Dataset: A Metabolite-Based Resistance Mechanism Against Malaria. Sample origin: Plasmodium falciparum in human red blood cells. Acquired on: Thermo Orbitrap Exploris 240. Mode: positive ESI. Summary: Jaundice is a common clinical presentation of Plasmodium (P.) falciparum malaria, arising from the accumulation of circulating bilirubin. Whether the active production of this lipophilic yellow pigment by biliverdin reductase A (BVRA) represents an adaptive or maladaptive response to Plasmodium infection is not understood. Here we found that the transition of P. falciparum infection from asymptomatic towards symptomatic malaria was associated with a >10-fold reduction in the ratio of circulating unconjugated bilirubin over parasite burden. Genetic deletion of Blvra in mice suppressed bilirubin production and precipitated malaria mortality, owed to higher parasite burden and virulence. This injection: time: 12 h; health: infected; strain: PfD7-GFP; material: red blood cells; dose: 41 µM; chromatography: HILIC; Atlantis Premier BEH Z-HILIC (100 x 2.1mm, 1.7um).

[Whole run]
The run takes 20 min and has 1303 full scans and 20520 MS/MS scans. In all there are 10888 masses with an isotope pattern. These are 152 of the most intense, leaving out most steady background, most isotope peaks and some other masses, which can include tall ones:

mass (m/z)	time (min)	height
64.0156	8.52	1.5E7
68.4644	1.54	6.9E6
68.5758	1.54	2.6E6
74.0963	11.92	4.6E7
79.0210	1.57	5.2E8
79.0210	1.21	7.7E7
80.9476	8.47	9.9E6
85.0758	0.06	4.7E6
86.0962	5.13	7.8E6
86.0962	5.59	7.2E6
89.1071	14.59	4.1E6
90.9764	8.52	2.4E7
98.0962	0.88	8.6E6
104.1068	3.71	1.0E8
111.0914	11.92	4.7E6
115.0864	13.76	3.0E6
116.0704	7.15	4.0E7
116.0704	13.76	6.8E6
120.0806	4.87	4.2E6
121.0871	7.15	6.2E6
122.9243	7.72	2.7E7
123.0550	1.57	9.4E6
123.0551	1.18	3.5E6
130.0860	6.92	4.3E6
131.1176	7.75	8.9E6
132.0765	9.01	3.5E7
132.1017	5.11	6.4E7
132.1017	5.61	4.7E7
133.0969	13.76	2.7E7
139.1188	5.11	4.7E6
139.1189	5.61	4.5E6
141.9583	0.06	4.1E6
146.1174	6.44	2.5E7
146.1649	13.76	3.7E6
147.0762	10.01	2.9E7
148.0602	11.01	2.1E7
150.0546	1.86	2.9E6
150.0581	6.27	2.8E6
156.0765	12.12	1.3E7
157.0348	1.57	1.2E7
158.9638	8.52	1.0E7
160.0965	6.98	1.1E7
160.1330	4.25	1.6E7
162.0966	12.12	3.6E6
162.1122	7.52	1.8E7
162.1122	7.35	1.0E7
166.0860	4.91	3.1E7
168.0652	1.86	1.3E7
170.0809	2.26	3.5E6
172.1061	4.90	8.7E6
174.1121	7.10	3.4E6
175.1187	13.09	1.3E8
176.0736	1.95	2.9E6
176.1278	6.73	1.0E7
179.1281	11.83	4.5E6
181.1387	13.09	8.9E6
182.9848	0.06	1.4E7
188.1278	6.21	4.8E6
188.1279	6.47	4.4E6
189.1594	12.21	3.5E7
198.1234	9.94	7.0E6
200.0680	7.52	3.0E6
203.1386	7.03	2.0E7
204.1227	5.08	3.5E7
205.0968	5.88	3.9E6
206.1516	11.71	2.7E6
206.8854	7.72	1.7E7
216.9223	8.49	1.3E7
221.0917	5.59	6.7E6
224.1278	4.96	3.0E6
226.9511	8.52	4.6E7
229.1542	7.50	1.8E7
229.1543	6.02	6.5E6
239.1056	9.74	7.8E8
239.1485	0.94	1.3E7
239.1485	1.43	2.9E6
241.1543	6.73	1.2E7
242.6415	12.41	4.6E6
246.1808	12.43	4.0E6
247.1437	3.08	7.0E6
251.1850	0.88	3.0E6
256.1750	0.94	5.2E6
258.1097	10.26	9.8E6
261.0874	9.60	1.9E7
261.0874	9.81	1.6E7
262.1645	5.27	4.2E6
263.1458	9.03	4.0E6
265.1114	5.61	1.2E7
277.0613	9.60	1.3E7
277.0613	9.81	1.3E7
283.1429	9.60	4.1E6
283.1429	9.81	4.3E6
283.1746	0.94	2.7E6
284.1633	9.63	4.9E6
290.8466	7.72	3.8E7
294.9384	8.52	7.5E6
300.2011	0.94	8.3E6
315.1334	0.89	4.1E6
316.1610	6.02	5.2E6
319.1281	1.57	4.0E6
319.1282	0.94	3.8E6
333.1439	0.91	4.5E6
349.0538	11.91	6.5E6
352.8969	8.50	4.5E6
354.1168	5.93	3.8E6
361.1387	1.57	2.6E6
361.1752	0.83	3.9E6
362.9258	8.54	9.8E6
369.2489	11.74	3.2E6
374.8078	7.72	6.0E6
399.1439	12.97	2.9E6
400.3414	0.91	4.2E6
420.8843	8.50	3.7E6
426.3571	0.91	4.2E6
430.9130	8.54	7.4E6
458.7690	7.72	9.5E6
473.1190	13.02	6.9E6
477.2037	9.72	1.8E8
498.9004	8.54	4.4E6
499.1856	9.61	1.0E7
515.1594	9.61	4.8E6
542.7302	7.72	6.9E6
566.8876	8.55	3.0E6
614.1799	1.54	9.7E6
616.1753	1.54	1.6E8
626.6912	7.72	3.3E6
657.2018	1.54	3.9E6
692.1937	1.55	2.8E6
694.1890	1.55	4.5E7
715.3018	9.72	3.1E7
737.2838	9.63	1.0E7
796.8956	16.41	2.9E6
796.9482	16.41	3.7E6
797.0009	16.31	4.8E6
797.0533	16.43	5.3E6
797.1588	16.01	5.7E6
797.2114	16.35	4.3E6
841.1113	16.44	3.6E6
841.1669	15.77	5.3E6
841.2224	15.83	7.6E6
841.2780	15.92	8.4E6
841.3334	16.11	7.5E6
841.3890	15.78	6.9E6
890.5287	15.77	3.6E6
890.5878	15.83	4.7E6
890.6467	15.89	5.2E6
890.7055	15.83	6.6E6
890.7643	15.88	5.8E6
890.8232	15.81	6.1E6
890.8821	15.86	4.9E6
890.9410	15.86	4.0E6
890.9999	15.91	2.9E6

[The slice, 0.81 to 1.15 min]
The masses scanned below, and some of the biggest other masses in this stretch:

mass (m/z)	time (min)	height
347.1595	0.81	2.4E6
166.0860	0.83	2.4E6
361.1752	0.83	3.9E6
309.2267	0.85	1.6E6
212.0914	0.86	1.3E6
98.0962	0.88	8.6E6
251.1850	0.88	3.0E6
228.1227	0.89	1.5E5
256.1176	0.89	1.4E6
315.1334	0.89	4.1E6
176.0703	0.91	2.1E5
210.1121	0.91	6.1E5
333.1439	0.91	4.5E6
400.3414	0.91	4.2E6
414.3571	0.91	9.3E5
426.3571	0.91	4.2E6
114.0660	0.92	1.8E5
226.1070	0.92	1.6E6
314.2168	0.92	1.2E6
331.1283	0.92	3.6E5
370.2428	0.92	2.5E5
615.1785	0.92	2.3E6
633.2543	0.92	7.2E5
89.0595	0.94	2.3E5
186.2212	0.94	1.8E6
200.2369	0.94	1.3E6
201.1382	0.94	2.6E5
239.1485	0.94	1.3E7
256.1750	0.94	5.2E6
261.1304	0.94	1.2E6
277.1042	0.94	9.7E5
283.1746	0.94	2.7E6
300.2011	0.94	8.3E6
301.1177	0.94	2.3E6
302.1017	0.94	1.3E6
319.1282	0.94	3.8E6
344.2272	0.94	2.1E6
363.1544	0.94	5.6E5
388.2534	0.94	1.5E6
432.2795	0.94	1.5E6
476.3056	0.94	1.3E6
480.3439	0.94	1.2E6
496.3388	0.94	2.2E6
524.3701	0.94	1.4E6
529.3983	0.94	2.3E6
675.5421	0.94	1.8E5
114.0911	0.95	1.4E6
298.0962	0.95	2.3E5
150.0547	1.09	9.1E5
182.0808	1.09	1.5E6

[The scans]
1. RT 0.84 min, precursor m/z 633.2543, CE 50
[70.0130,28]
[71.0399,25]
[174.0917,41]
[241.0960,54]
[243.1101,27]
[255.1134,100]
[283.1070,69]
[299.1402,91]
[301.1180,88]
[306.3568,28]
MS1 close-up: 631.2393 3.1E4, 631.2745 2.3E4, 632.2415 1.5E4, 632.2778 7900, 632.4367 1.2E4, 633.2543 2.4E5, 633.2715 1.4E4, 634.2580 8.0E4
Best ion formula, uncertain: C33H37N4O9+. This spectrum alone may not be enough to confirm it.
Peaks:
174.0917 = C11H12NO+
241.0960 = C14H13N2O2+
243.1101 = C11H17NO5+•
255.1134 = C15H15N2O2+
283.1070 = C16H15N2O3+
301.1180 = C16H17N2O4+

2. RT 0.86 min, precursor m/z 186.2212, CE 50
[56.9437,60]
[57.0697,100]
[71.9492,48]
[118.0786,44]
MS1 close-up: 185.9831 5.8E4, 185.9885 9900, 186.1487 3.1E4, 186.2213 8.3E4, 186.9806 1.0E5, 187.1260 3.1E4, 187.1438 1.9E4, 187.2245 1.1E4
Ion formula C12H28N+; adduct and structure open. Some main peaks are unassigned, so the spectrum may be mixed. The spectrum may be mixed.

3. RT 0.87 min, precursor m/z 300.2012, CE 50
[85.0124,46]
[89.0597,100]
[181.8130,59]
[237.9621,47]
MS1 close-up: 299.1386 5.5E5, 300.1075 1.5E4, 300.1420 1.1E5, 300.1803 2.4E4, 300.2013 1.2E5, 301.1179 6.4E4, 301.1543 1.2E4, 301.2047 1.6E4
Best ion formula, uncertain: C12H30NO7+. This ion alone may not settle the call. The spectrum may be mixed.

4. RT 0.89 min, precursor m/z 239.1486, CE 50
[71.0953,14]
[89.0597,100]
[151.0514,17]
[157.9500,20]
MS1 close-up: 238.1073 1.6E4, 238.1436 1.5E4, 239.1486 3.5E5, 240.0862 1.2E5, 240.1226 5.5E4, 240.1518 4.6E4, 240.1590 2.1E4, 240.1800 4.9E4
[M+H]+ of C10H22O6; best candidate, uncertain: pentaethylene glycol, OCCOCCOCCOCCOCCO.
Ranked candidates for C10H22O6 [M+H]+:
pentaethylene glycol, OCCOCCOCCOCCOCCO, p=0.52
other, p=0.48
Peaks:
89.0597 = C4H9O2+

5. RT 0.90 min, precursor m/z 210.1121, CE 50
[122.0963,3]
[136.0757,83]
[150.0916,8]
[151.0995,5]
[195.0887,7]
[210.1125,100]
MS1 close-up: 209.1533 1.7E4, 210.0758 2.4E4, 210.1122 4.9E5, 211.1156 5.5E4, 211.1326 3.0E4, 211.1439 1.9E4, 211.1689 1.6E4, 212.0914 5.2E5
C11H16NO3+; most likely C11H15NO3 as [M+H]+. No structure assigned.
Ranked candidates for C11H15NO3 [M+H]+:
methyl 2-[4-(dimethylamino)phenyl]-2-hydroxyacetate, COC(=O)C(O)c1ccc(N(C)C)cc1, p=0.10
other, p=0.90
Peaks:
136.0757 = C8H10NO+ (C3H6O2 lost)
150.0916 = C9H12NO+ (C2H4O2 lost)
210.1125 = C11H16NO3+ precursor

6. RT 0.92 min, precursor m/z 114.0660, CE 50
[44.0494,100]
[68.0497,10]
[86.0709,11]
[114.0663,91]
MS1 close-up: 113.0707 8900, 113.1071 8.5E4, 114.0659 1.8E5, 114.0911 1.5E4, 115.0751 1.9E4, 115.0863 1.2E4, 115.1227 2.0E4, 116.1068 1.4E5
Likely Creatinine, CN1CC(=O)NC1=N (C4H7N3O, [M+H]+). Likely class: Carboxylic acids and derivatives.
Ranked candidates for C4H7N3O [M+H]+:
Creatinine, CN1CC(=O)NC1=N, p=0.84
other, p=0.16
Peaks:
44.0494 = C2H6N+ (C2H2N2O lost)
86.0709 = C3H8N3+ (CO lost)
114.0663 = C4H8N3O+ precursor

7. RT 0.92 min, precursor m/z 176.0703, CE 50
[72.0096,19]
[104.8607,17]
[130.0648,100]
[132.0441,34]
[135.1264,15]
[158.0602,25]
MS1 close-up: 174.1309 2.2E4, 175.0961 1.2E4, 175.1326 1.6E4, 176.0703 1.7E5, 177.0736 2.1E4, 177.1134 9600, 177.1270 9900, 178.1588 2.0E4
C10H10NO2+; most likely C10H9NO2 as [M+H]+. No structure assigned.
Ranked candidates for C10H9NO2 [M+H]+:
Indole-3-acetic acid, O=C(O)Cc1c[nH]c2ccccc12, p=0.34
other, p=0.66
Peaks:
130.0648 = C9H8N+ (CH2O2 lost)
132.0441 = C8H6NO+ (C2H4O lost)
158.0602 = C10H8NO+ (H2O lost)

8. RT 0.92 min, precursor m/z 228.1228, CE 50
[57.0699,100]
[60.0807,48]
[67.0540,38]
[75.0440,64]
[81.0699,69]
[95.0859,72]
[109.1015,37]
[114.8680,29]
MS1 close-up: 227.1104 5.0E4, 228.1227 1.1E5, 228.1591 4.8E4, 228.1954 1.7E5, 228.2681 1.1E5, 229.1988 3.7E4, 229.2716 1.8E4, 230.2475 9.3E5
Ion formula C11H18NO4+; adduct and structure open.
Peaks:
57.0699 = C4H9+
67.0540 = C5H7+
75.0440 = C3H7O2+
81.0699 = C6H9+
95.0859 = C7H11+
109.1015 = C8H13+

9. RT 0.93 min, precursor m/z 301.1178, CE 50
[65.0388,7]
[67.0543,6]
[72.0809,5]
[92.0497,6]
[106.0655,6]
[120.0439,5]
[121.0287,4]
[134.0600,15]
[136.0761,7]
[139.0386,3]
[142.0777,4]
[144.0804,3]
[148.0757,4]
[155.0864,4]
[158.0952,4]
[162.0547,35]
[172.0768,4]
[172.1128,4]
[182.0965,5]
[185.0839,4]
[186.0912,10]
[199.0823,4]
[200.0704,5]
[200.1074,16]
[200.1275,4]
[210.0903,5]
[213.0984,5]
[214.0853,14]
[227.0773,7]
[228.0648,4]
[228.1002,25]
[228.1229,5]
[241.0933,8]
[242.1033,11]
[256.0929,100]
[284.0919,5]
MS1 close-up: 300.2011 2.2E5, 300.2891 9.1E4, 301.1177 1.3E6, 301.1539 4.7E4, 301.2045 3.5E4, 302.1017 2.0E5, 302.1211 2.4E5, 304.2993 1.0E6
Ion formula C16H17N2O4+; adduct and structure open. This ion alone may not settle the call.

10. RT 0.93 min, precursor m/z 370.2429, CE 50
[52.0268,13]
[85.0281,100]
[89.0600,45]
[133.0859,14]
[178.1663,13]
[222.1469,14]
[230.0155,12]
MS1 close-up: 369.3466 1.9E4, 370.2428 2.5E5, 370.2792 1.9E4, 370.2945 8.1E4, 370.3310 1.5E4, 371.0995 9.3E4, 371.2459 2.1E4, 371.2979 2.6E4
Ion formula C16H36NO8+; adduct and structure open. This ion alone may not settle the call.
Peaks:
85.0281 = C4H5O2+
89.0600 = C4H9O2+
133.0859 = C6H13O3+

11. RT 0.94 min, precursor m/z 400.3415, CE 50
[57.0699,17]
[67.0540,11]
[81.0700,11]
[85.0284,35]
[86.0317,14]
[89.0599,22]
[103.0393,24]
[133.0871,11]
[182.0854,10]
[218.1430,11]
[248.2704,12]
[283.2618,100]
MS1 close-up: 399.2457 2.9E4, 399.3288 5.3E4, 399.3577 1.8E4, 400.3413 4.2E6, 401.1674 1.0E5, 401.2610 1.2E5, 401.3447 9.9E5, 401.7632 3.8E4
Ion formula C23H46NO4+; adduct and structure open.

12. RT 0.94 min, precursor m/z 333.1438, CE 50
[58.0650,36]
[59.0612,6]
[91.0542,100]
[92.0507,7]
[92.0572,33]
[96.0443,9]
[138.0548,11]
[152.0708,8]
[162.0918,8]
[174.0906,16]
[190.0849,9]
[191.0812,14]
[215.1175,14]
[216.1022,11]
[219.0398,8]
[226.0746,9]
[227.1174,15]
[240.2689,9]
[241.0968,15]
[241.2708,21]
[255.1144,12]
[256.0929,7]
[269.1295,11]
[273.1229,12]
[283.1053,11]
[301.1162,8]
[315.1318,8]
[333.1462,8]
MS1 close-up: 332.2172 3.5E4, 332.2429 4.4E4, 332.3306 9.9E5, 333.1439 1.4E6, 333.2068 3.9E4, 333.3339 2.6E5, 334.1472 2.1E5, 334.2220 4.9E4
Best ion formula, uncertain: C17H21N2O5+.
Peaks:
58.0650 = C3H8N+
59.0612 = C2H7N2+
91.0542 = C7H7+
96.0443 = C5H6NO+
138.0548 = C7H8NO2+
152.0708 = C8H10NO2+
162.0918 = C10H12NO+
174.0906 = C11H12NO+
191.0812 = C10H11N2O2+
215.1175 = C13H15N2O+
216.1022 = C13H14NO2+
219.0398 = C10H7N2O4+
227.1174 = C14H15N2O+
241.0968 = C14H13N2O2+ (C3H8O3 lost)
273.1229 = C15H17N2O3+ (C2H4O2 lost)
333.1462 = C17H21N2O5+ precursor

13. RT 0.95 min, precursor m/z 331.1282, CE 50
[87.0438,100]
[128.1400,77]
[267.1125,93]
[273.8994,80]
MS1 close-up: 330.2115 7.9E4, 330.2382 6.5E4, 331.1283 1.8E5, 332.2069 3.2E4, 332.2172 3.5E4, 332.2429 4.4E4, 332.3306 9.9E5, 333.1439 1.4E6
Ion formula C17H19N2O5+; adduct and structure open. May be an in-source fragment.
Peaks:
87.0438 = C4H7O2+
267.1125 = C16H15N2O2+ (CH2O2 + H2O lost)

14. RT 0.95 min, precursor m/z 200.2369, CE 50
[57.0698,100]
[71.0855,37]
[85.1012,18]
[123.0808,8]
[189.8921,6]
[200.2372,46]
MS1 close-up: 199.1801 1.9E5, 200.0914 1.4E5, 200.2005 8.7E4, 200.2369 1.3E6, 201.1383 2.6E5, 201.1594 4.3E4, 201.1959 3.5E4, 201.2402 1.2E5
Ion formula C13H30N+; adduct and structure open. Likely class: Organonitrogen compounds.
Peaks:
57.0698 = C4H9+
71.0855 = C5H11+
85.1012 = C6H13+
200.2372 = C13H30N+ precursor

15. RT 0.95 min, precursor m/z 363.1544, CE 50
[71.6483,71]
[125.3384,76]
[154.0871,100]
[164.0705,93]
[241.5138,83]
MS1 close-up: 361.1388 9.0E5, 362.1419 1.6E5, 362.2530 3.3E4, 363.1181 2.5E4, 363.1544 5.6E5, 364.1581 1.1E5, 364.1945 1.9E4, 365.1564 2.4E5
Best ion formula, uncertain: C18H23N2O6+. This ion alone may not settle the call. Some main peaks are unassigned, so the spectrum may be mixed.

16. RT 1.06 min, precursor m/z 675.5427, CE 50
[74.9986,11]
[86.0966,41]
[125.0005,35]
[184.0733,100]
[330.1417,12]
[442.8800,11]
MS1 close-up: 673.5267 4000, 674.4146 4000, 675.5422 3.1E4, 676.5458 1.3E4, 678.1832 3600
SM 32:1;O2, C37H75N2O6P, [M+H]+; sphingomyelin by its class-specific fragments. Only the total of carbons and double bonds is known.
Peaks:
86.0966 = C5H12N+
125.0005 = C2H6O4P+
184.0733 = C5H15NO4P+

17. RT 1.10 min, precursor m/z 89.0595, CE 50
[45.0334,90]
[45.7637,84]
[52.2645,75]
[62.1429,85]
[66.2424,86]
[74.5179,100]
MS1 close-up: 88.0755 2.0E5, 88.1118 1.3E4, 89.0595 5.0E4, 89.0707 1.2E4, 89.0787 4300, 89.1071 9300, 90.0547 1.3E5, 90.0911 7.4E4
This mass peaks at the same time as that of scan 4, whose fragments include this mass, so it may be a piece broken off in the ion source. From this scan alone: Ion formula C4H9O2+; adduct and structure open. This scan alone may not settle the call. Some main peaks are unassigned, so the spectrum may be mixed.

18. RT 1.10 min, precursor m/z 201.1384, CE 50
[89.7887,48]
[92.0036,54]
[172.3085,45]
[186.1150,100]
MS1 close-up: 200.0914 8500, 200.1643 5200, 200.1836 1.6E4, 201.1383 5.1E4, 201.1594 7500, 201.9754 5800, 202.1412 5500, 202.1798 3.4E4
Ion formula C13H17N2+; adduct and structure open. This scan alone may not settle the call. Some main peaks are unassigned, so the spectrum may be mixed.

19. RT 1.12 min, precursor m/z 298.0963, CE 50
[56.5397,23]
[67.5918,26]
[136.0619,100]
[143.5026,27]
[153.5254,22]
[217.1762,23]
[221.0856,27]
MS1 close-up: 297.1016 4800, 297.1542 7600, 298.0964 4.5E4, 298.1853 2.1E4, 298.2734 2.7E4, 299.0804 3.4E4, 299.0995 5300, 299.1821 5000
C11H16N5O3S+; most likely C11H15N5O3S as [M+H]+. No structure assigned. The spectrum may be mixed.
Ranked candidates for C11H15N5O3S [M+H]+:
5'-methylthioadenosine, CSCC1OC(n2cnc3c(N)ncnc32)C(O)C1O, p=0.14
other, p=0.86
Peaks:
136.0619 = C5H6N5+
221.0856 = C10H13N4S+ (CH3NO3 lost)

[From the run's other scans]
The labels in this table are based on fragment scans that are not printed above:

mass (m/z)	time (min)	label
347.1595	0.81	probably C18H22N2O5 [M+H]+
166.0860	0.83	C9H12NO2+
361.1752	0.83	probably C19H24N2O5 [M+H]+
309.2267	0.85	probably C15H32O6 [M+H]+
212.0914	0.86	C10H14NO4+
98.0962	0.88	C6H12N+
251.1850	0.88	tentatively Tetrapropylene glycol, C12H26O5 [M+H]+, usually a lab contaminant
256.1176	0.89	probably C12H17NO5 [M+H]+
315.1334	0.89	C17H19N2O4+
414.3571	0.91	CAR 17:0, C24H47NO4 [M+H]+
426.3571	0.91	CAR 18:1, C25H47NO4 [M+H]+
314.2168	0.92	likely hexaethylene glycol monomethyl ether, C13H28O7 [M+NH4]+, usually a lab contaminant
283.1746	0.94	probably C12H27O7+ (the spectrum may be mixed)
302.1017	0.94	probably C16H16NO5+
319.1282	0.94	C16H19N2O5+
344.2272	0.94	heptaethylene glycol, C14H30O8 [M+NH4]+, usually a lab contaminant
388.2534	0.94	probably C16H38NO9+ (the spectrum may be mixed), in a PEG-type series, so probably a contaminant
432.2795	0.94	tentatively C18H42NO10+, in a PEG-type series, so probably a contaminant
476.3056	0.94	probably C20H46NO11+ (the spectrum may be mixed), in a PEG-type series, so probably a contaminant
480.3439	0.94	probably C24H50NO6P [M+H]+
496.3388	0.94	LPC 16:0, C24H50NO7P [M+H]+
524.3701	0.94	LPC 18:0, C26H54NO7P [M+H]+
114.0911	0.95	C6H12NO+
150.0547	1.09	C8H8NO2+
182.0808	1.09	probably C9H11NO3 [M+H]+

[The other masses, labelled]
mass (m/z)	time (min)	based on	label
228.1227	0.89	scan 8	C11H18NO4+
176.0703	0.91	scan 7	probably C10H9NO2 [M+H]+
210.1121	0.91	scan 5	probably C11H15NO3 [M+H]+
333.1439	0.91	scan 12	tentatively C17H21N2O5+
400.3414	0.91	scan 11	probably C23H46NO4+
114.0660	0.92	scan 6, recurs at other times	likely Creatinine, C4H7N3O [M+H]+ (perhaps background, or a peak's tail)
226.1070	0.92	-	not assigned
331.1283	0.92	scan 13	probably C17H19N2O5+
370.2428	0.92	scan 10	probably C16H36NO8+
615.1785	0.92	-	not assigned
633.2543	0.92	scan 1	tentatively C33H37N4O9+
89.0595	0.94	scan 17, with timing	C4H9O2+, probably an in-source fragment of the molecule that gives 239.1485 (tentatively pentaethylene glycol), usually a lab contaminant
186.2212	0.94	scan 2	probably C12H28N+ (the spectrum may be mixed)
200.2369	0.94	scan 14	C13H30N+
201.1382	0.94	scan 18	probably C13H17N2+ (the spectrum may be mixed)
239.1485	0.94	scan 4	tentatively pentaethylene glycol, C10H22O6 [M+H]+, usually a lab contaminant
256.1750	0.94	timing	probably [M+NH4]+ of the molecule that gives 239.1485 (tentatively pentaethylene glycol), usually a lab contaminant
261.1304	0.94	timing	probably [M+Na]+ of the molecule that gives 239.1485 (tentatively pentaethylene glycol), usually a lab contaminant
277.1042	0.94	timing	probably [M+K]+ of the molecule that gives 239.1485 (tentatively pentaethylene glycol), usually a lab contaminant
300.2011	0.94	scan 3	tentatively C12H30NO7+ (the spectrum may be mixed), in a PEG-type series, so probably a contaminant
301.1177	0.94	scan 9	probably C16H17N2O4+
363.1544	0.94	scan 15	tentatively C18H23N2O6+ (the spectrum may be mixed)
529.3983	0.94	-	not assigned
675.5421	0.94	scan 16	SM 32:1;O2, C37H75N2O6P [M+H]+
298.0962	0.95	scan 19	probably C11H15N5O3S [M+H]+ (the spectrum may be mixed)

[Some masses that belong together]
- At 0.94 min, 5 masses probably come from one molecule, tentatively pentaethylene glycol (C10H22O6), usually a lab contaminant: 239.1485 [M+H]+, 261.1304 [M+Na]+, 256.1750 [M+NH4]+, 277.1042 [M+K]+ and 89.0595 fragment.